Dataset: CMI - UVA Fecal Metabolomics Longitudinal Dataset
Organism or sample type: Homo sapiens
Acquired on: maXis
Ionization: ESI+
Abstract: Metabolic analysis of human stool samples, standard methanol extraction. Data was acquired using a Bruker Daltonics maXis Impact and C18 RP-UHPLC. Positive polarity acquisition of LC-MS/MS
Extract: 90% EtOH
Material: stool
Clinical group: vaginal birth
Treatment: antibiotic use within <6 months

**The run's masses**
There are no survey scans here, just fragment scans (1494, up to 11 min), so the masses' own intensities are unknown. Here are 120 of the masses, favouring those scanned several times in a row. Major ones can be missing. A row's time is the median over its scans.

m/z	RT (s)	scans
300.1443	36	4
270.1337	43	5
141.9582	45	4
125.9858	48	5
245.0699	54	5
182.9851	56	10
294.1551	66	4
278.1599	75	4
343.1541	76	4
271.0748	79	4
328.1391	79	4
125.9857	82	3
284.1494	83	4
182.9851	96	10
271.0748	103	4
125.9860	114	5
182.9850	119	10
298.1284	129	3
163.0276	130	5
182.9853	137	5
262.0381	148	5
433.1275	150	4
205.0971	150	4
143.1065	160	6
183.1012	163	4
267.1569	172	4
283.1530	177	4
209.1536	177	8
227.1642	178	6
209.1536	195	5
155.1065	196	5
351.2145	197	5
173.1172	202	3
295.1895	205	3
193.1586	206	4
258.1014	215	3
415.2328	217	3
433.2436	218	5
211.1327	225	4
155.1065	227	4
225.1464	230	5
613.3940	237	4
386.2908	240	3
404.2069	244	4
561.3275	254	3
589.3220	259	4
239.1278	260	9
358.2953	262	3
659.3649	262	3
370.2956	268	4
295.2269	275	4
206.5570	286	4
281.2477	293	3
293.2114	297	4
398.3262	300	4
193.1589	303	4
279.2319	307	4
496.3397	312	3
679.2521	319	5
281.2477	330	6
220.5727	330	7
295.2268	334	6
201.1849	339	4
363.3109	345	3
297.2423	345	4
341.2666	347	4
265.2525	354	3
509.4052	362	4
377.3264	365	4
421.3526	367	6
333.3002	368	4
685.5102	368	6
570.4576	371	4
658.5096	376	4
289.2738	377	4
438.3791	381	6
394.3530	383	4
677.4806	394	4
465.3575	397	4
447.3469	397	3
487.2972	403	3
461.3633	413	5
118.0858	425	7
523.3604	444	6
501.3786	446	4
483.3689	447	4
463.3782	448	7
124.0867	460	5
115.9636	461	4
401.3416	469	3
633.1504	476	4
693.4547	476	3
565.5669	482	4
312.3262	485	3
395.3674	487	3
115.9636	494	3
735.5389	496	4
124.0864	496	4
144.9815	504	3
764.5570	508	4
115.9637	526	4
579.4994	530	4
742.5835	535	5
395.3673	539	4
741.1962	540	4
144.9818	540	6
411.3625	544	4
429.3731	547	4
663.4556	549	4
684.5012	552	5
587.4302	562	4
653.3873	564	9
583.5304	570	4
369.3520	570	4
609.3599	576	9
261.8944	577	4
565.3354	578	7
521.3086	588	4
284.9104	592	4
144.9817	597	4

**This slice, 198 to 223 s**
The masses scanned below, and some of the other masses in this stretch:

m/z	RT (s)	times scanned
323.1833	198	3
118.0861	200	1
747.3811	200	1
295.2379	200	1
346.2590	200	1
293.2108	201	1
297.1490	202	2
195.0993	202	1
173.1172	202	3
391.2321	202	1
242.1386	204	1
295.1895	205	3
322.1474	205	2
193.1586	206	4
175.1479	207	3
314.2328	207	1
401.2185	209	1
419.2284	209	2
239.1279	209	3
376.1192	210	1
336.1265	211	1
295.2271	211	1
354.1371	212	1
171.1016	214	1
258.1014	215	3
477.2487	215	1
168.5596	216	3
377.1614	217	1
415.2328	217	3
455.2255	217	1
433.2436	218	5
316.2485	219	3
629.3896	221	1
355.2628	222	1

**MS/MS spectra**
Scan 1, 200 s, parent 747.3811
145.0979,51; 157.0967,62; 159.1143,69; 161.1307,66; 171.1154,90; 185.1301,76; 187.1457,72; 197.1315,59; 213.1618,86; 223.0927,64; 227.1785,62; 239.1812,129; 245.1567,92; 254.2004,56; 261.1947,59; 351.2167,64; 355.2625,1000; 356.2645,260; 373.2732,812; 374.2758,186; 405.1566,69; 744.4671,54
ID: Likely formula C36H58O16 ([M+H]+, ion C36H59O16+). (p = 0.83). Class: Steroids and steroid derivatives. This scan alone may not settle the call.
Peak assignments: 197.1315 = C15H17+; 227.1785 = C17H23+; 351.2167 = C20H31O5+; 355.2625 = C24H35O2+; 373.2732 = C24H37O3+

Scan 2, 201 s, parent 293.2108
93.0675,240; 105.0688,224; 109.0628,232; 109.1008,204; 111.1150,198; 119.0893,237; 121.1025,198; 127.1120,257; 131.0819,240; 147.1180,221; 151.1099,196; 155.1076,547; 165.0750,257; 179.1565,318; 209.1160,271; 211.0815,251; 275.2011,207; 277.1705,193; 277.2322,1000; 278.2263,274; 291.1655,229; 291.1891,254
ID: Tentative composition C18H29O3+. Much of the strong signal is not assigned to this ion.

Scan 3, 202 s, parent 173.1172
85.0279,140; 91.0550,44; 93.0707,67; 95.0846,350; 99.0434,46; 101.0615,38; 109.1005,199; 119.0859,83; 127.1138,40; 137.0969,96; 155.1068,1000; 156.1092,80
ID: Likely formula C9H16O3 ([M+H]+, ion C9H17O3+). (p = 0.96).
Peak assignments: 85.0279 = C4H5O2+ (loss of C5H12O); 91.0550 = C7H7+; 93.0707 = C7H9+; 95.0846 = C7H11+ (loss of C2H6O3); 99.0434 = C5H7O2+ (loss of C4H10O); 109.1005 = C8H13+ (loss of CH2O2 + H2O); 119.0859 = C9H11+ (loss of 3 H2O); 155.1068 = C9H15O2+ (loss of H2O)
Chance of each structure for C9H16O3 [M+H]+: 4-oxononanoic acid, CCCCCC(=O)CCC(=O)O: 0.20; 6-(2-hydroxybutyl)oxan-2-one, CCC(O)CC1CCCC(=O)O1: 0.06; none of these: 0.74

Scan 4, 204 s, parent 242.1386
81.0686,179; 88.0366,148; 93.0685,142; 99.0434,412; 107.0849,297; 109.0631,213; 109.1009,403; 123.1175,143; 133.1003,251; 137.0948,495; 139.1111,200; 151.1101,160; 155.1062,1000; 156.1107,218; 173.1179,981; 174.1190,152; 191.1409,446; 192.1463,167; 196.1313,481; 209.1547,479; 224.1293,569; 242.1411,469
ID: The ion is C12H20NO4+. This scan alone may not settle the call.

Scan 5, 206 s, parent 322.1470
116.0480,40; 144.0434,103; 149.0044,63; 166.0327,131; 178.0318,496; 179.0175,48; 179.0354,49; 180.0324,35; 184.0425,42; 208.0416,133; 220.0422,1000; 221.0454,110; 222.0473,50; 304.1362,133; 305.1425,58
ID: Tentative composition C17H24NO3S+. (p = 0.51).
Peak assignments: 144.0434 = C9H6NO+ (loss of C8H18O2S); 149.0044 = C8H5OS+ (loss of C9H19NO2); 166.0327 = C8H8NOS+ (loss of C9H16O2); 178.0318 = C9H8NOS+ (loss of C8H16O2); 184.0425 = C8H10NO2S+ (loss of C9H14O); 208.0416 = C10H10NO2S+ (loss of C7H14O); 220.0422 = C11H10NO2S+ (loss of C6H14O); 304.1362 = C17H22NO2S+ (loss of H2O)

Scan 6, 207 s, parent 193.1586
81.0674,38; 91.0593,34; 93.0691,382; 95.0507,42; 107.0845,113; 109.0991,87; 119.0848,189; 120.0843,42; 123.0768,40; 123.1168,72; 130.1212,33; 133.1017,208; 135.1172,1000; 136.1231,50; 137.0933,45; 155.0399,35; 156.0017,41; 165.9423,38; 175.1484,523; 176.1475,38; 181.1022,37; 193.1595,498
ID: The ion is C13H21O+. (p = 0.98).
Peak assignments: 93.0691 = C7H9+ (loss of C6H12O); 107.0845 = C8H11+ (loss of C5H10O); 119.0848 = C9H11+ (loss of C4H10O); 123.1168 = C9H15+ (loss of C4H6O); 133.1017 = C10H13+ (loss of C3H8O); 135.1172 = C10H15+ (loss of C3H6O); 175.1484 = C13H19+ (loss of H2O); 193.1595 = C13H21O+ precursor
Chance of each structure for C13H20O [M+H]+: Ionone, CC(=O)C=CC1C(C)=CCCC1(C)C: 0.44; 1-(3-methyl-6-prop-1-en-2-ylcyclohex-2-en-1-yl)propan-2-one, C=C(C)C1CCC(C)=CC1CC(C)=O: 0.05; none of these: 0.51

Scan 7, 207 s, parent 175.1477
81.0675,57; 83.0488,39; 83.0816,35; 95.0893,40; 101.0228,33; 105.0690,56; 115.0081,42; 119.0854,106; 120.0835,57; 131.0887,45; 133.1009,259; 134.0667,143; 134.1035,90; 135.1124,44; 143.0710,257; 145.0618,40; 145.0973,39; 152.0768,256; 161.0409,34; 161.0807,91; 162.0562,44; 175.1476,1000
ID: Tentative composition C13H19+. This scan alone may not settle the call.

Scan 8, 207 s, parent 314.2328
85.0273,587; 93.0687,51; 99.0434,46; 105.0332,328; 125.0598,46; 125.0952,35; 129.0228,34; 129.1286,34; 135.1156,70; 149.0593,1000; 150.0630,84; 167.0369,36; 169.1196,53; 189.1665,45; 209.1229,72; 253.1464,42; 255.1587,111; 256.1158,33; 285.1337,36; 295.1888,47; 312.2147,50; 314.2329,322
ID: The ion is C17H32NO4+. (p = 0.97). Class: Fatty Acyls. This scan alone may not settle the call.
Peak assignments: 85.0273 = C4H5O2+; 99.0434 = C5H7O2+; 105.0332 = C7H5O+; 125.0598 = C7H9O2+ (loss of C10H23NO2); 135.1156 = C10H15+ (loss of C7H17NO4); 149.0593 = C9H9O2+; 255.1587 = C14H23O4+ (loss of C3H9N); 314.2329 = C17H32NO4+ precursor

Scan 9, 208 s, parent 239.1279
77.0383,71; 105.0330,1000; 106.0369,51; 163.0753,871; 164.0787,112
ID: Likely formula C13H18O4 ([M+H]+, ion C13H19O4+). (p = 0.99). Class: Benzene and substituted derivatives.
Peak assignments: 77.0383 = C6H5+ (loss of C7H14O4); 105.0330 = C7H5O+ (loss of C6H14O3); 163.0753 = C10H11O2+ (loss of C3H8O2)

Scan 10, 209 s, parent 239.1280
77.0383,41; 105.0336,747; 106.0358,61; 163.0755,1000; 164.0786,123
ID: Likely formula C13H18O4 ([M+H]+, ion C13H19O4+). (p = 0.99). Class: Benzene and substituted derivatives.
Peak assignments: 77.0383 = C6H5+ (loss of C7H14O4); 105.0336 = C7H5O+ (loss of C6H14O3); 163.0755 = C10H11O2+ (loss of C3H8O2)

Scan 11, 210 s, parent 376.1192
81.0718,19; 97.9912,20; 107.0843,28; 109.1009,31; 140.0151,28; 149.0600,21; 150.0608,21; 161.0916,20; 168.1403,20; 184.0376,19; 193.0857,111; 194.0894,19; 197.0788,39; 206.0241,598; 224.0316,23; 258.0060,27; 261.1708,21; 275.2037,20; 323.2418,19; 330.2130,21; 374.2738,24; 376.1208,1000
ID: Small ions: 109.1009 C8H13+. Formula: undetermined. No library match.

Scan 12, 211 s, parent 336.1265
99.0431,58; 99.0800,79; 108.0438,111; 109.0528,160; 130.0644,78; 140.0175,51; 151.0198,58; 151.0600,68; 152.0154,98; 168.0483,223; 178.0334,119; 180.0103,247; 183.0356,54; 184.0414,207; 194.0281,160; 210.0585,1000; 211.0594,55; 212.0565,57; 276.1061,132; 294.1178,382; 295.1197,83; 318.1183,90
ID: Small ions: 151.0600 C5H11O5+, 130.0644 C9H8N+, 108.0438 C6H6NO+, 99.0800 C6H11O+. Formula: undetermined. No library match.

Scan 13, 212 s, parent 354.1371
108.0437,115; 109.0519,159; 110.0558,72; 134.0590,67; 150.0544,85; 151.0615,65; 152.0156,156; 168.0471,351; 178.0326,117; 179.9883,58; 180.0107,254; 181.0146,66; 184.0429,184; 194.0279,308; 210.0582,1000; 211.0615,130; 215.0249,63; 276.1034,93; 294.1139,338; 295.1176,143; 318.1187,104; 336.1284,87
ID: Small ions: 151.0615 C6H7N4O+, 150.0544 C8H8NO2+, 108.0437 C6H6NO+. Formula: undetermined. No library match.

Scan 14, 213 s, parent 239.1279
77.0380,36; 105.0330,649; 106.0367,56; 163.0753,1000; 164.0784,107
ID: Likely formula C13H18O4 ([M+H]+, ion C13H19O4+). (p = 1.00). Class: Benzene and substituted derivatives.
Peak assignments: 105.0330 = C7H5O+ (loss of C6H14O3); 163.0753 = C10H11O2+ (loss of C3H8O2)

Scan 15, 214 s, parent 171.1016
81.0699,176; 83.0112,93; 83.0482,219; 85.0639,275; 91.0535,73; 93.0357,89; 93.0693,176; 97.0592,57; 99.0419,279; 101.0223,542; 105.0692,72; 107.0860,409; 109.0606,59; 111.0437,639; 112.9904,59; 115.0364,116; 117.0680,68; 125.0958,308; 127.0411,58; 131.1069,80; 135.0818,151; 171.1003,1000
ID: Likely formula C9H14O3 ([M+H]+, ion C9H15O3+). (p = 0.91).
Peak assignments: 81.0699 = C6H9+ (loss of C3H6O3); 83.0482 = C5H7O+ (loss of C4H8O2); 85.0639 = C5H9O+ (loss of C4H6O2); 91.0535 = C7H7+; 93.0693 = C7H9+ (loss of C2H6O3); 101.0223 = C4H5O3+ (loss of C5H10); 105.0692 = C8H9+; 107.0860 = C8H11+ (loss of CH2O2 + H2O); 111.0437 = C6H7O2+ (loss of C3H8O); 125.0958 = C8H13O+ (loss of CH2O2); 171.1003 = C9H15O3+ precursor

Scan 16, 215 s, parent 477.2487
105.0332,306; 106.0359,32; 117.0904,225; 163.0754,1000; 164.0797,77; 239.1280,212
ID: The ion is C26H37O8+. (p = 0.99). Class: Benzene and substituted derivatives.
Peak assignments: 105.0332 = C7H5O+; 117.0904 = C6H13O2+; 163.0754 = C10H11O2+; 239.1280 = C13H19O4+

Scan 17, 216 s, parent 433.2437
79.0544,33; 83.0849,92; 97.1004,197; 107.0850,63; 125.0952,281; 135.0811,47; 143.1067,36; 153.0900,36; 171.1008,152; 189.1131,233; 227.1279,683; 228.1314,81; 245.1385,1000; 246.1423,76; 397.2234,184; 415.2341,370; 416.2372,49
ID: Tentative composition C21H37O9+.
Peak assignments: 83.0849 = C6H11+; 97.1004 = C7H13+; 107.0850 = C8H11+; 125.0952 = C8H13O+; 135.0811 = C9H11O+; 171.1008 = C9H15O3+; 227.1279 = C12H19O4+; 245.1385 = C12H21O5+ (loss of C9H16O4)

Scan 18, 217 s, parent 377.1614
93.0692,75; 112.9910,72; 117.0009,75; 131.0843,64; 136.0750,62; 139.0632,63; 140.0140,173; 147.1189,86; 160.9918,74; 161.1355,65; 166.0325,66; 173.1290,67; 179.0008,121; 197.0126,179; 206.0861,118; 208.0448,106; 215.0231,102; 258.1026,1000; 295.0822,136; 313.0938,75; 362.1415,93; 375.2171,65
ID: Small ions: 136.0750 C8H10NO+. Formula: undetermined. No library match.

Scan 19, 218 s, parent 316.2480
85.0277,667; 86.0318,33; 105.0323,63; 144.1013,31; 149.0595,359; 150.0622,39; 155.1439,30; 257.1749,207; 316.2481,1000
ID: CAR 10:0, C17H33NO4, [M+H]+; acylcarnitine by its class-specific fragments. The spectrum gives chain length, not branching or attachment site.
Peak assignments: 85.0277 = C4H5O2+; 105.0323 = C7H5O+; 144.1013 = C7H14NO2+ (loss of C10H20O2); 149.0595 = C9H9O2+; 257.1749 = C14H25O4+ (loss of C3H9N); 316.2481 = C17H34NO4+ precursor

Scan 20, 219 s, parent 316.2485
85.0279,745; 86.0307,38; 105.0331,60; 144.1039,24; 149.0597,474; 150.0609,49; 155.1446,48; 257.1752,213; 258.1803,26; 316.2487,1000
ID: The ion is C17H34NO4+. (p = 1.00). Class: Fatty Acyls.
Peak assignments: 85.0279 = C4H5O2+; 105.0331 = C7H5O+; 149.0597 = C9H9O2+; 316.2487 = C17H34NO4+ precursor

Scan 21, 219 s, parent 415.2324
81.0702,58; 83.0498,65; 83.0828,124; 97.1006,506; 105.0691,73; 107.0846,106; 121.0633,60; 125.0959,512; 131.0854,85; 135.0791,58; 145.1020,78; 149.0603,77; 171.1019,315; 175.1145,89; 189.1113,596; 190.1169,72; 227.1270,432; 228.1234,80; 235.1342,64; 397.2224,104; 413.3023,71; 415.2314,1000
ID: The ion is C21H35O8+. (p = 0.96).
Peak assignments: 81.0702 = C6H9+; 83.0498 = C5H7O+; 97.1006 = C7H13+; 105.0691 = C8H9+; 107.0846 = C8H11+; 125.0959 = C8H13O+; 131.0854 = C10H11+; 149.0603 = C9H9O2+; 171.1019 = C9H15O3+; 189.1113 = C9H17O4+; 227.1270 = C12H19O4+ (loss of C9H16O4); 397.2224 = C21H33O7+ (loss of H2O); 415.2314 = C21H35O8+ precursor

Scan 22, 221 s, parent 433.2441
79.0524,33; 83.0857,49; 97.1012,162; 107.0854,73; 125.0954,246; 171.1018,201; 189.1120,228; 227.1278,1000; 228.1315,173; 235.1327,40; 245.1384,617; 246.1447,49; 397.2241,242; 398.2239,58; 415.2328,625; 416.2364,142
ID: Tentative composition C21H37O9+.
Peak assignments: 83.0857 = C6H11+; 97.1012 = C7H13+; 107.0854 = C8H11+; 125.0954 = C8H13O+; 171.1018 = C9H15O3+; 189.1120 = C9H17O4+; 227.1278 = C12H19O4+; 245.1384 = C12H21O5+ (loss of C9H16O4); 415.2328 = C21H35O8+ (loss of H2O)

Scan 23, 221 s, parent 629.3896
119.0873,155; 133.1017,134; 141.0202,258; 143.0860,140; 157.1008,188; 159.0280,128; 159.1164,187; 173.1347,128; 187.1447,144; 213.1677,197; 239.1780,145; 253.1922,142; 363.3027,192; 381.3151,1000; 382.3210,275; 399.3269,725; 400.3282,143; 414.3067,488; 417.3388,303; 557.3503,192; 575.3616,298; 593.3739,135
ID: Tentative composition C33H57O11+. The call may need more than this one scan.

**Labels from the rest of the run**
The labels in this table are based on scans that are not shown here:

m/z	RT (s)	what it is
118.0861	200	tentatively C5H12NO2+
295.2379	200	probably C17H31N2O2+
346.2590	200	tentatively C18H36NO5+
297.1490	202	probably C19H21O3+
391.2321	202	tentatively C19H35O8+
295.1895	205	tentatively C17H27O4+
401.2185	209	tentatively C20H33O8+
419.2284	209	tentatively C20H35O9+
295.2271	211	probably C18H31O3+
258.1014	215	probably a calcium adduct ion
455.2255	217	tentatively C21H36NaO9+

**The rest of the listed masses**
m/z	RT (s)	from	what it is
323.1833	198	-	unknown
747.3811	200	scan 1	probably C36H58O16 [M+H]+
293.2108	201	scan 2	tentatively C18H29O3+ (the spectrum may be mixed)
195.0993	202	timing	probably [M+Na]+ of the molecule that gives 173.1172 (C9H16O3)
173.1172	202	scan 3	probably C9H16O3 [M+H]+
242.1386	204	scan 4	probably C12H20NO4+
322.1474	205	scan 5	tentatively C17H24NO3S+
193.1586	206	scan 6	C13H21O+
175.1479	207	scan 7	tentatively C13H19+
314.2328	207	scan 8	probably C17H32NO4+
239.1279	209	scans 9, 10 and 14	probably C13H18O4 [M+H]+
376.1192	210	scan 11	unknown
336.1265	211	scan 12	unknown
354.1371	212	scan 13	unknown
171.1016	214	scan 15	probably C9H14O3 [M+H]+
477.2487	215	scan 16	C26H37O8+
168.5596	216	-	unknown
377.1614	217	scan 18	unknown
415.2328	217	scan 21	C21H35O8+
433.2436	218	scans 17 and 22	tentatively C21H37O9+
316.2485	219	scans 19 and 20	CAR 10:0, C17H33NO4 [M+H]+
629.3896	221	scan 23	tentatively C33H57O11+
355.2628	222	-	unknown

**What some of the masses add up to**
- At 202 s, 2 masses probably come from one molecule, C9H16O3: 173.1172 [M+H]+ and 195.0993 [M+Na]+.